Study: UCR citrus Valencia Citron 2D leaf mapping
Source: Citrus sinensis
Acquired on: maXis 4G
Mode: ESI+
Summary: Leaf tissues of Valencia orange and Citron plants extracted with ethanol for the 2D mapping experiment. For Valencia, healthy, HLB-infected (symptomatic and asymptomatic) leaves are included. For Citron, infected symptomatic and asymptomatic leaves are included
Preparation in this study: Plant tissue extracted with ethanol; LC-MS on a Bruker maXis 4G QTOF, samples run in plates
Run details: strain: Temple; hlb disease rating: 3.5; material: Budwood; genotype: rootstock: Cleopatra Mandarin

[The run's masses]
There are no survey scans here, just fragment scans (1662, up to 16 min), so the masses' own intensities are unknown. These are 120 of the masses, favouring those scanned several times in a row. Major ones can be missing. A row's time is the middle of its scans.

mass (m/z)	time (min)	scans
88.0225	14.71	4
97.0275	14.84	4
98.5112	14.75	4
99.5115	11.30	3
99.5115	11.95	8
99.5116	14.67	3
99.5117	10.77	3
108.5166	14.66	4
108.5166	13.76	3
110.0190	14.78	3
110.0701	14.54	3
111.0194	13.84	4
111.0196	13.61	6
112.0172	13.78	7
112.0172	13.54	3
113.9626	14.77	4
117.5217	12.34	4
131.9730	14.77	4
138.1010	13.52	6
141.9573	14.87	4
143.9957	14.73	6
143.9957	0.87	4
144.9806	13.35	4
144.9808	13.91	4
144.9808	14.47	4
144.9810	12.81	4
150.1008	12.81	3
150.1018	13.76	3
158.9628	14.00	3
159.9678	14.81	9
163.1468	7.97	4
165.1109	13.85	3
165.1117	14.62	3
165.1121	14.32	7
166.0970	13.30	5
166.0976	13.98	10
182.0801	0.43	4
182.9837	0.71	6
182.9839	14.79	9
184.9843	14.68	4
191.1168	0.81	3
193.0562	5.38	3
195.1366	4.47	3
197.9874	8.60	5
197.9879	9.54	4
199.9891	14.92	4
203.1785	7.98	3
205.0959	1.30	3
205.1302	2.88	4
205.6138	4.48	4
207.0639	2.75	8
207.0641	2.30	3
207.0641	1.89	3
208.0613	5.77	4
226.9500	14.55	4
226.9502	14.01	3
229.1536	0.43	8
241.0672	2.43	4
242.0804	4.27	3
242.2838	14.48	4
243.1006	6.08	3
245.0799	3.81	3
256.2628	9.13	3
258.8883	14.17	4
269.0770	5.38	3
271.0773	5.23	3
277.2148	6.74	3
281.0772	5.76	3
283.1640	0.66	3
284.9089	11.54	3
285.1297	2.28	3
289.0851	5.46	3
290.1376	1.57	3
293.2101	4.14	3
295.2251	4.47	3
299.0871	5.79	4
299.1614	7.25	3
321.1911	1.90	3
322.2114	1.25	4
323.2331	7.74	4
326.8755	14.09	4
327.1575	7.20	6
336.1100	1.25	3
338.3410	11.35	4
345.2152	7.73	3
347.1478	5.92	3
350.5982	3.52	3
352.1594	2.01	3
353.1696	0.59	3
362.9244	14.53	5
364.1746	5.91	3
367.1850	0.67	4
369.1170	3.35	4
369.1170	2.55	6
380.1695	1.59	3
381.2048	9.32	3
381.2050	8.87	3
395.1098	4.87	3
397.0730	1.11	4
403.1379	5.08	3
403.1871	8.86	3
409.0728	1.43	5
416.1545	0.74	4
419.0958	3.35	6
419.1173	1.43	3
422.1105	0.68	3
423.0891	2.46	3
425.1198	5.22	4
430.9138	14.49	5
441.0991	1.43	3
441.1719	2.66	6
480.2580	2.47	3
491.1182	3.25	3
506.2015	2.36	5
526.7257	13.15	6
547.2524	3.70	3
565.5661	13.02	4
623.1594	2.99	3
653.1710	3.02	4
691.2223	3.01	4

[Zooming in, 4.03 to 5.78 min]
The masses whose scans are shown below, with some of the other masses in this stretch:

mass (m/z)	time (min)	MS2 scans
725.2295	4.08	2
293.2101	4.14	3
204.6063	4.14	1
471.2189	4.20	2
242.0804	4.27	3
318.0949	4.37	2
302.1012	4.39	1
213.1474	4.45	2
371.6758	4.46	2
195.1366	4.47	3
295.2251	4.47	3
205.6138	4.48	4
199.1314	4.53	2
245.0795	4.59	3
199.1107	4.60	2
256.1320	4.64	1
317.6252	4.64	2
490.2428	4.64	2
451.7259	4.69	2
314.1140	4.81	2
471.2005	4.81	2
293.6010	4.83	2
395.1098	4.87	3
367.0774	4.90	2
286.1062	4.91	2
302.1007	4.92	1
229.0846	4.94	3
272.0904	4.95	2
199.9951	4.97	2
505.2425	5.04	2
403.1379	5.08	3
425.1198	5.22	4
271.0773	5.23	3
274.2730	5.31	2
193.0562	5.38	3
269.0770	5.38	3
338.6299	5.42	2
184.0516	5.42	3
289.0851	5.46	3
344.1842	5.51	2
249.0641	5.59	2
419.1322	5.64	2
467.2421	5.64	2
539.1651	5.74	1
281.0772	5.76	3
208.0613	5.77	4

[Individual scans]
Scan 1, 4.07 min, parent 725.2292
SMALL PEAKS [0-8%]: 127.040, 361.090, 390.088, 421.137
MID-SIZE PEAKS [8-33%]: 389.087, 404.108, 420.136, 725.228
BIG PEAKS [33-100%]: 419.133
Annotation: C33H41O18+; most likely C33H40O18 as [M+H]+. No structure assigned. Estimated probability 0.98. Class: Flavonoids.
Peak assignments:
m/z 389.087 C19H17O9+
m/z 419.133 C21H23O9+
m/z 725.228 precursor
Possible structures for C33H40O18 [M+H]+ (probability):
Natsudaidain 3-(4-O-3-hydroxy-3-methylglutaroylglucoside), COc1ccc(-c2oc3c(OC)c(OC)c(OC)c(OC)c3c(=O)c2OC2OC(CO)C(OC(=O)CC(C)(O)CC(=O)O)C(O)C2O)cc1OC: 0.43
COc1ccc(-c2oc3c(OC)c(OC)c(OC)c(OC)c3c(=O)c2OC2OC(COC(=O)CC(C)(O)CC(=O)O)C(O)C(O)C2O)cc1OC: 0.36
something else: 0.21

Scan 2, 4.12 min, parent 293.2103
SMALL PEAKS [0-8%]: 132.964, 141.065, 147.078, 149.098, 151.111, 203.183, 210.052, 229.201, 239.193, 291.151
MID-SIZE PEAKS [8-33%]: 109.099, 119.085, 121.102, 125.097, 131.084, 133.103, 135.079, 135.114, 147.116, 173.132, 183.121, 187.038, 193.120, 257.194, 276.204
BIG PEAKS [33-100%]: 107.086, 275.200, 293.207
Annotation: The ion is C18H29O3+. Estimated probability 0.99.
Peak assignments:
m/z 107.086 C8H11+
m/z 119.085 C9H11+
m/z 121.102 C9H13+
m/z 131.084 C10H11+
m/z 135.079 C9H11O+
m/z 147.116 C11H15+
m/z 151.111 C10H15O+
m/z 173.132 C13H17+
m/z 193.120 C12H17O2+
m/z 275.200 C18H27O2+ (loss of H2O)
m/z 293.207 precursor

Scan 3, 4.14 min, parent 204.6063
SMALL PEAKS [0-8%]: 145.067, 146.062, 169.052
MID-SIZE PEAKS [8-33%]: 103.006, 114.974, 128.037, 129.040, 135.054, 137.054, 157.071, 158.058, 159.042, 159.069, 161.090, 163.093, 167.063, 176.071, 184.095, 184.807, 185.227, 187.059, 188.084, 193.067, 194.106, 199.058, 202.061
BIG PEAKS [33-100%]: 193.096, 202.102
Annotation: Unknown.

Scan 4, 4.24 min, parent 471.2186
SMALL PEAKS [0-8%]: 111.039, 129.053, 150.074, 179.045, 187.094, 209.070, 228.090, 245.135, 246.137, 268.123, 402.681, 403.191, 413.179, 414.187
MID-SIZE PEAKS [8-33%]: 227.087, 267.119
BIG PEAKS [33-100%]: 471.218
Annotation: C21H36NaO10+; most likely C21H36O10 as [M+Na]+. No structure assigned. Estimated probability 0.95.
Peak assignments:
m/z 129.053 C6H9O3+
m/z 227.087 C9H16NaO5+
m/z 471.218 precursor

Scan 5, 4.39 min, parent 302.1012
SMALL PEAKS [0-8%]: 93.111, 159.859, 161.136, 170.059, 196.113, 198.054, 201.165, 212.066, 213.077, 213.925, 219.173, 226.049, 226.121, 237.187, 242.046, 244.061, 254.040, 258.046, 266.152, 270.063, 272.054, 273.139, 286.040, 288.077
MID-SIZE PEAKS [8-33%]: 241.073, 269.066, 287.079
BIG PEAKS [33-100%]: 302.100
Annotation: C16H16NO5+; most likely C16H15NO5 as [M+H]+. No structure assigned. Estimated probability 0.93.
Peak assignments:
m/z 170.059 C11H8NO+
m/z 196.113 C14H14N+
m/z 198.054 C12H8NO2+
m/z 226.049 C13H8NO3+ (loss of C3H8O2)
m/z 244.061 C13H10NO4+ (loss of C3H6O)
m/z 272.054 C14H10NO5+ (loss of C2H6)
m/z 302.100 precursor
Possible structures for C16H15NO5 [M+H]+ (probability):
Citpressine I, COc1cc(O)c2c(=O)c3ccc(O)c(OC)c3n(C)c2c1: 0.15
grandisine I, COc1cc(O)c2c(=O)c3ccc(OC)c(O)c3n(C)c2c1: 0.05
something else: 0.80

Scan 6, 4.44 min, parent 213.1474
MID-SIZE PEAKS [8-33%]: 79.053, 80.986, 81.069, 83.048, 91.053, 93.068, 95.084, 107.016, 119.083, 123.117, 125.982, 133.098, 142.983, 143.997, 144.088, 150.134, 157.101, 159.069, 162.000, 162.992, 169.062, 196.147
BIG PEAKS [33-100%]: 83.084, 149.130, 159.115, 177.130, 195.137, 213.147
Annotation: The ion is C12H21O3+.

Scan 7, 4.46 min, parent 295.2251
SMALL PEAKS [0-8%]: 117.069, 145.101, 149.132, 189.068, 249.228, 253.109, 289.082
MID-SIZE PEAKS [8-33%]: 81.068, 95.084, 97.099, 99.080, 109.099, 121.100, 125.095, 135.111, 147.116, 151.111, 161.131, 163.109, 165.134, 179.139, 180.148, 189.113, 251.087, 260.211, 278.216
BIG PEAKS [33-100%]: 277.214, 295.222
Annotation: The ion is C18H31O3+. Estimated probability 1.00.
Peak assignments:
m/z 81.068 C6H9+
m/z 95.084 C7H11+
m/z 97.099 C7H13+
m/z 99.080 C6H11O+
m/z 109.099 C8H13+
m/z 117.069 C9H9+
m/z 121.100 C9H13+
m/z 125.095 C8H13O+
m/z 145.101 C11H13+
m/z 147.116 C11H15+
m/z 149.132 C11H17+
m/z 151.111 C10H15O+
m/z 161.131 C12H17+
m/z 163.109 C11H15O+
m/z 277.214 C18H29O2+ (loss of H2O)
m/z 295.222 precursor

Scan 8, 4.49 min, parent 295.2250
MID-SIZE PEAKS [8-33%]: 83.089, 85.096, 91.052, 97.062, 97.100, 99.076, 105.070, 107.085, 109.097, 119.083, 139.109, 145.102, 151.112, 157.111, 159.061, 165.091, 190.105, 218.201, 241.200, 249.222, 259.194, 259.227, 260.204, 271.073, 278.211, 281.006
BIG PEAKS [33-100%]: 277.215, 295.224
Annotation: The ion is C18H31O3+. A better scan would help confirm this.

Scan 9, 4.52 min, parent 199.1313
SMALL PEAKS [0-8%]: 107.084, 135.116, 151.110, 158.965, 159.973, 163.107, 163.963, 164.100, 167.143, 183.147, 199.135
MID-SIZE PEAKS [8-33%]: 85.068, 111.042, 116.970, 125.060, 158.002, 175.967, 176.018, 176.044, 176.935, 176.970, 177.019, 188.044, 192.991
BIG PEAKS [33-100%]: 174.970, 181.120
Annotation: Ion formula probably C11H19O3+. Some main peaks are unassigned, so the spectrum may be mixed.

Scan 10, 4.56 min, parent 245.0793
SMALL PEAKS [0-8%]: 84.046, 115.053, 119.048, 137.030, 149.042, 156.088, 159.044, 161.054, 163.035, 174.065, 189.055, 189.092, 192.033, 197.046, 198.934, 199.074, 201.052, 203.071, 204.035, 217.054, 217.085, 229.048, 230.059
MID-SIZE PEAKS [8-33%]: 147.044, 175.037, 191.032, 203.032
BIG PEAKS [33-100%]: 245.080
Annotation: The ion is C14H13O4+. Estimated probability 1.00.
Peak assignments:
m/z 115.053 C9H7+
m/z 119.048 C8H7O+
m/z 147.044 C9H7O2+ (loss of C5H6O2)
m/z 159.044 C10H7O2+ (loss of C4H6O2)
m/z 175.037 C10H7O3+ (loss of C4H6O)
m/z 191.032 C10H7O4+ (loss of C4H6)
m/z 199.074 C13H11O2+ (loss of CH2O2)
m/z 201.052 C12H9O3+ (loss of C2H4O)
m/z 203.032 C11H7O4+ (loss of C3H6)
m/z 217.085 C13H13O3+ (loss of CO)
m/z 229.048 C13H9O4+ (loss of CH4)
m/z 245.080 precursor

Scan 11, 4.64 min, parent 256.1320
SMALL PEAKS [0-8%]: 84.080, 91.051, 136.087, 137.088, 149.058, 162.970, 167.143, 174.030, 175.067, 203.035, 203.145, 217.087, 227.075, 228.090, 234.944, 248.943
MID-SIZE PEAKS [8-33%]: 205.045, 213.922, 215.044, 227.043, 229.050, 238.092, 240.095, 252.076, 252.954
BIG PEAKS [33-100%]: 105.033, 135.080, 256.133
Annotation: The ion is C16H18NO2+. Estimated probability 0.97.
Peak assignments:
m/z 84.080 C5H10N+
m/z 105.033 C7H5O+
m/z 135.080 C9H11O+
m/z 149.058 C9H9O2+
m/z 256.133 precursor

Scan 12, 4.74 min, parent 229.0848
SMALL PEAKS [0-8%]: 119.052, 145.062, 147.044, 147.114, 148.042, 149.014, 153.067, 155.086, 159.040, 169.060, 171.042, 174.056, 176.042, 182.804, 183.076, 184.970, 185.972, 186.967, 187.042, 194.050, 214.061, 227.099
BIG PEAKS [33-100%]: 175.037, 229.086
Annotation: The ion is C14H13O3+. Estimated probability 1.00.
Peak assignments:
m/z 147.044 C9H7O2+ (loss of C5H6O)
m/z 155.086 C12H11+ (loss of C2H2O3)
m/z 175.037 C10H7O3+ (loss of C4H6)
m/z 229.086 precursor
Possible structures (probability):
Marmesin, CC(C)(O)C1Cc2cc3ccc(=O)oc3cc2O1 as [M+H-H2O]+: 0.09
CC1(C)Oc2ccc3ccc(=O)oc3c2CC1O as [M+H-H2O]+: 0.06
angenomalin, C=C(C)C1Cc2c(ccc3ccc(=O)oc23)O1 as [M+H]+: 0.05
2-prop-1-en-2-yl-2,3-dihydrofuro[3,2-c]chromen-4-one, C=C(C)C1Cc2c(c3ccccc3oc2=O)O1 as [M+H]+: 0.04
something else: 0.76

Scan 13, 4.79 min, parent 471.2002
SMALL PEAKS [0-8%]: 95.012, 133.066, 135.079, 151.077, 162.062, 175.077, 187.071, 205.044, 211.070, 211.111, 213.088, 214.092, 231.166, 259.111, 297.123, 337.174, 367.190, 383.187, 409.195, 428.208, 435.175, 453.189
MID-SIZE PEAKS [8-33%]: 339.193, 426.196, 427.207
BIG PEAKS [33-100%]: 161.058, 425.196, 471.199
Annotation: Formula C26H30O8, ion [M+H]+. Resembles Limonin (CC1(C)OC2CC(=O)OCC23C1CC(=O)C1(C)C3CCC2(C)C(c3ccoc3)OC(=O)C3OC321) but not peak for peak; possibly an isomer.
Peak assignments:
m/z 95.012 C5H3O2+
m/z 135.079 C9H11O+
m/z 161.058 C10H9O2+
m/z 213.088 C14H13O2+
m/z 339.193 C22H27O3+
m/z 367.190 C23H27O4+
m/z 425.196 C25H29O6+ (loss of CH2O2)
m/z 427.207 C25H31O6+ (loss of CO2)
m/z 453.189 C26H29O7+ (loss of H2O)
m/z 471.199 precursor

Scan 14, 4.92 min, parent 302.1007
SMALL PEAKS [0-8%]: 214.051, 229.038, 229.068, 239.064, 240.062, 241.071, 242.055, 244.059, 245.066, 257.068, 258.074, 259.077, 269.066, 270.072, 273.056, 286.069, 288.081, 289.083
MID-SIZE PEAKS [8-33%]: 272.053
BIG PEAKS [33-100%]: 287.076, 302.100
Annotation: C16H16NO5+; most likely C16H15NO5 as [M+H]+. No structure assigned. Estimated probability 0.96.
Peak assignments:
m/z 244.059 C13H10NO4+ (loss of C3H6O)
m/z 258.074 C14H12NO4+ (loss of C2H4O)
m/z 272.053 C14H10NO5+ (loss of C2H6)
m/z 286.069 C15H12NO5+ (loss of CH4)
m/z 302.100 precursor

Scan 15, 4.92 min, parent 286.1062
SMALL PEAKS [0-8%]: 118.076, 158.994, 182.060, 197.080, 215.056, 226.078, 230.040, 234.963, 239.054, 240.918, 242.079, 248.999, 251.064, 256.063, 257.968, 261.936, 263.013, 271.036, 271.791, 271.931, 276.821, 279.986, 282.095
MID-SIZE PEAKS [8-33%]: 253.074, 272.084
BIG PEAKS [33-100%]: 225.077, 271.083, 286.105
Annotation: C16H16NO4+; most likely C16H15NO4 as [M+H]+. No structure assigned. Estimated probability 0.93. Class: Quinolines and derivatives.
Peak assignments:
m/z 182.060 C12H8NO+
m/z 197.080 C10H13O4+ (loss of C6H3N)
m/z 242.079 C14H12NO3+ (loss of C2H4O)
m/z 286.105 precursor
Possible structures for C16H15NO4 [M+H]+ (probability):
2-hydroxy-1,3-dimethoxy-10-methylacridin-9-one, COc1cc2c(c(OC)c1O)c(=O)c1ccccc1n2C: 0.14
1-Hydroxy-3,4-dimethoxy-10-methylacridan-9-one, COc1cc(O)c2c(=O)c3ccccc3n(C)c2c1OC: 0.04
something else: 0.82

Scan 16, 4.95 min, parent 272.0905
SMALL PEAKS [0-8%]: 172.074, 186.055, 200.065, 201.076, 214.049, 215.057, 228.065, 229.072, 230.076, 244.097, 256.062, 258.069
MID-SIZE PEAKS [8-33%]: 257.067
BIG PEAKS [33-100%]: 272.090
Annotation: C15H14NO4+; most likely C15H13NO4 as [M+H]+. No structure assigned. Estimated probability 0.98.
Peak assignments:
m/z 186.055 C11H8NO2+ (loss of C4H6O2)
m/z 214.049 C12H8NO3+ (loss of C3H6O)
m/z 228.065 C13H10NO3+ (loss of C2H4O)
m/z 244.097 C14H14NO3+ (loss of CO)
m/z 272.090 precursor
Possible structures for C15H13NO4 [M+H]+ (probability):
6,8-dimethoxy-3-methyl-9H-carbazole-1,4-dione, COc1cc(OC)c2[nH]c3c(c2c1)C(=O)C(C)=CC3=O: 0.10
5,7-dimethoxy-3-methyl-9H-carbazole-1,4-dione, COc1cc(OC)c2c3c([nH]c2c1)C(=O)C=C(C)C3=O: 0.07
3,6-dimethoxy-2-methyl-9H-carbazole-1,4-dione, COC1=C(C)C(=O)c2[nH]c3ccc(OC)cc3c2C1=O: 0.04
8-hydroxy-3,7-dimethoxy-4-methylindeno[1,2-b]pyridin-5-one, COc1cc2c(cc1O)-c1ncc(OC)c(C)c1C2=O: 0.03
something else: 0.76

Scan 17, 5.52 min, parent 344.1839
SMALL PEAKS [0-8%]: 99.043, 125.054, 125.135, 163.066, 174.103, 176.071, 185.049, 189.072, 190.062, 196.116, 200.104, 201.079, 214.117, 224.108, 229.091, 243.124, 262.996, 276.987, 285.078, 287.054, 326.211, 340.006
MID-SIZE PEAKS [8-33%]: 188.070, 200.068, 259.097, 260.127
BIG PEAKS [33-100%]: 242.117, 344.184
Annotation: The ion is C20H26NO4+. Estimated probability 1.00.
Peak assignments:
m/z 188.070 C11H10NO2+
m/z 200.068 C12H10NO2+
m/z 242.117 C15H16NO2+
m/z 260.127 C15H18NO3+ (loss of C5H8O)
m/z 344.184 precursor

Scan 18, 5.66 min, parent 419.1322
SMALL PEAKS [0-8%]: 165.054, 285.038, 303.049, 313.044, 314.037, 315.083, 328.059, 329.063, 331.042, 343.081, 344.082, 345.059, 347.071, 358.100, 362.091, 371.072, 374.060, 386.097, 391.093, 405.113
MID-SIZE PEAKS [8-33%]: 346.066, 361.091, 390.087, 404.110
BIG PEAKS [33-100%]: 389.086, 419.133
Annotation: The ion is C21H23O9+. Estimated probability 1.00.
Peak assignments:
m/z 303.049 C15H11O7+
m/z 331.042 C16H11O8+ (loss of C5H12O)
m/z 343.081 C18H15O7+ (loss of C3H8O2)
m/z 361.091 C18H17O8+ (loss of C3H6O)
m/z 371.072 C19H15O8+
m/z 389.086 C19H17O9+ (loss of C2H6)
m/z 419.133 precursor

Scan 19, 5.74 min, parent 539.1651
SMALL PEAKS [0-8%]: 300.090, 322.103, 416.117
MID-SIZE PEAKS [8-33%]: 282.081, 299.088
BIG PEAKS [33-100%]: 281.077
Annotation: The ion is C30H28NaO8+. Estimated probability 0.99.

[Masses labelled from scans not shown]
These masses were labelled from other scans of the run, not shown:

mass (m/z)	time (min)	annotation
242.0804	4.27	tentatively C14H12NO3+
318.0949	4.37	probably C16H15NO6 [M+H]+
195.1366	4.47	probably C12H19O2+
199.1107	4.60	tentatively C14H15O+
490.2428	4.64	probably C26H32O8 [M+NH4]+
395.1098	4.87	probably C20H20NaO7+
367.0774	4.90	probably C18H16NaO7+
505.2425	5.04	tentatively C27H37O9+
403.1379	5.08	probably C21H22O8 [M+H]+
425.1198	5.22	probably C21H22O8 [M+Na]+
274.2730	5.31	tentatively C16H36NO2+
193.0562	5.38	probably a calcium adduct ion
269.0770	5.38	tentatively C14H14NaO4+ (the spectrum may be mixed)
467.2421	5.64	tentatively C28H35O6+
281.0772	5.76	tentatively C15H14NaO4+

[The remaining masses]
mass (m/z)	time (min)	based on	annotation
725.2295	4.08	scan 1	probably C33H40O18 [M+H]+
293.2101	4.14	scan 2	C18H29O3+
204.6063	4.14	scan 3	not assigned
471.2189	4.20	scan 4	probably C21H36O10 [M+Na]+
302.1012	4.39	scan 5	probably C16H15NO5 [M+H]+
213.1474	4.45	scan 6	probably C12H21O3+
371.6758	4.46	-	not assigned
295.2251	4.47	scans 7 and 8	C18H31O3+
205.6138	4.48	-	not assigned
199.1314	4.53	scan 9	tentatively C11H19O3+ (the spectrum may be mixed)
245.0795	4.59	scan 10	C14H13O4+
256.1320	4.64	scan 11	C16H18NO2+
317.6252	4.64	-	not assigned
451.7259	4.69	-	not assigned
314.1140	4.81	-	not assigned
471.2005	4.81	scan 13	tentatively Limonin or an isomer, C26H30O8 [M+H]+
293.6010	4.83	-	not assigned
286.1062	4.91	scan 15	probably C16H15NO4 [M+H]+
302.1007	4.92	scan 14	probably C16H15NO5 [M+H]+
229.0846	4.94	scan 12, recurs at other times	C14H13O3+ (perhaps background, or a peak's tail)
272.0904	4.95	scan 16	probably C15H13NO4 [M+H]+
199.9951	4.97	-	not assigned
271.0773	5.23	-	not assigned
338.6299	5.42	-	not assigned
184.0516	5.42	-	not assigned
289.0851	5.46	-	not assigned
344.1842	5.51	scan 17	C20H26NO4+
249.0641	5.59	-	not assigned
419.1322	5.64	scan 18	C21H23O9+
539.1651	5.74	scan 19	C30H28NaO8+
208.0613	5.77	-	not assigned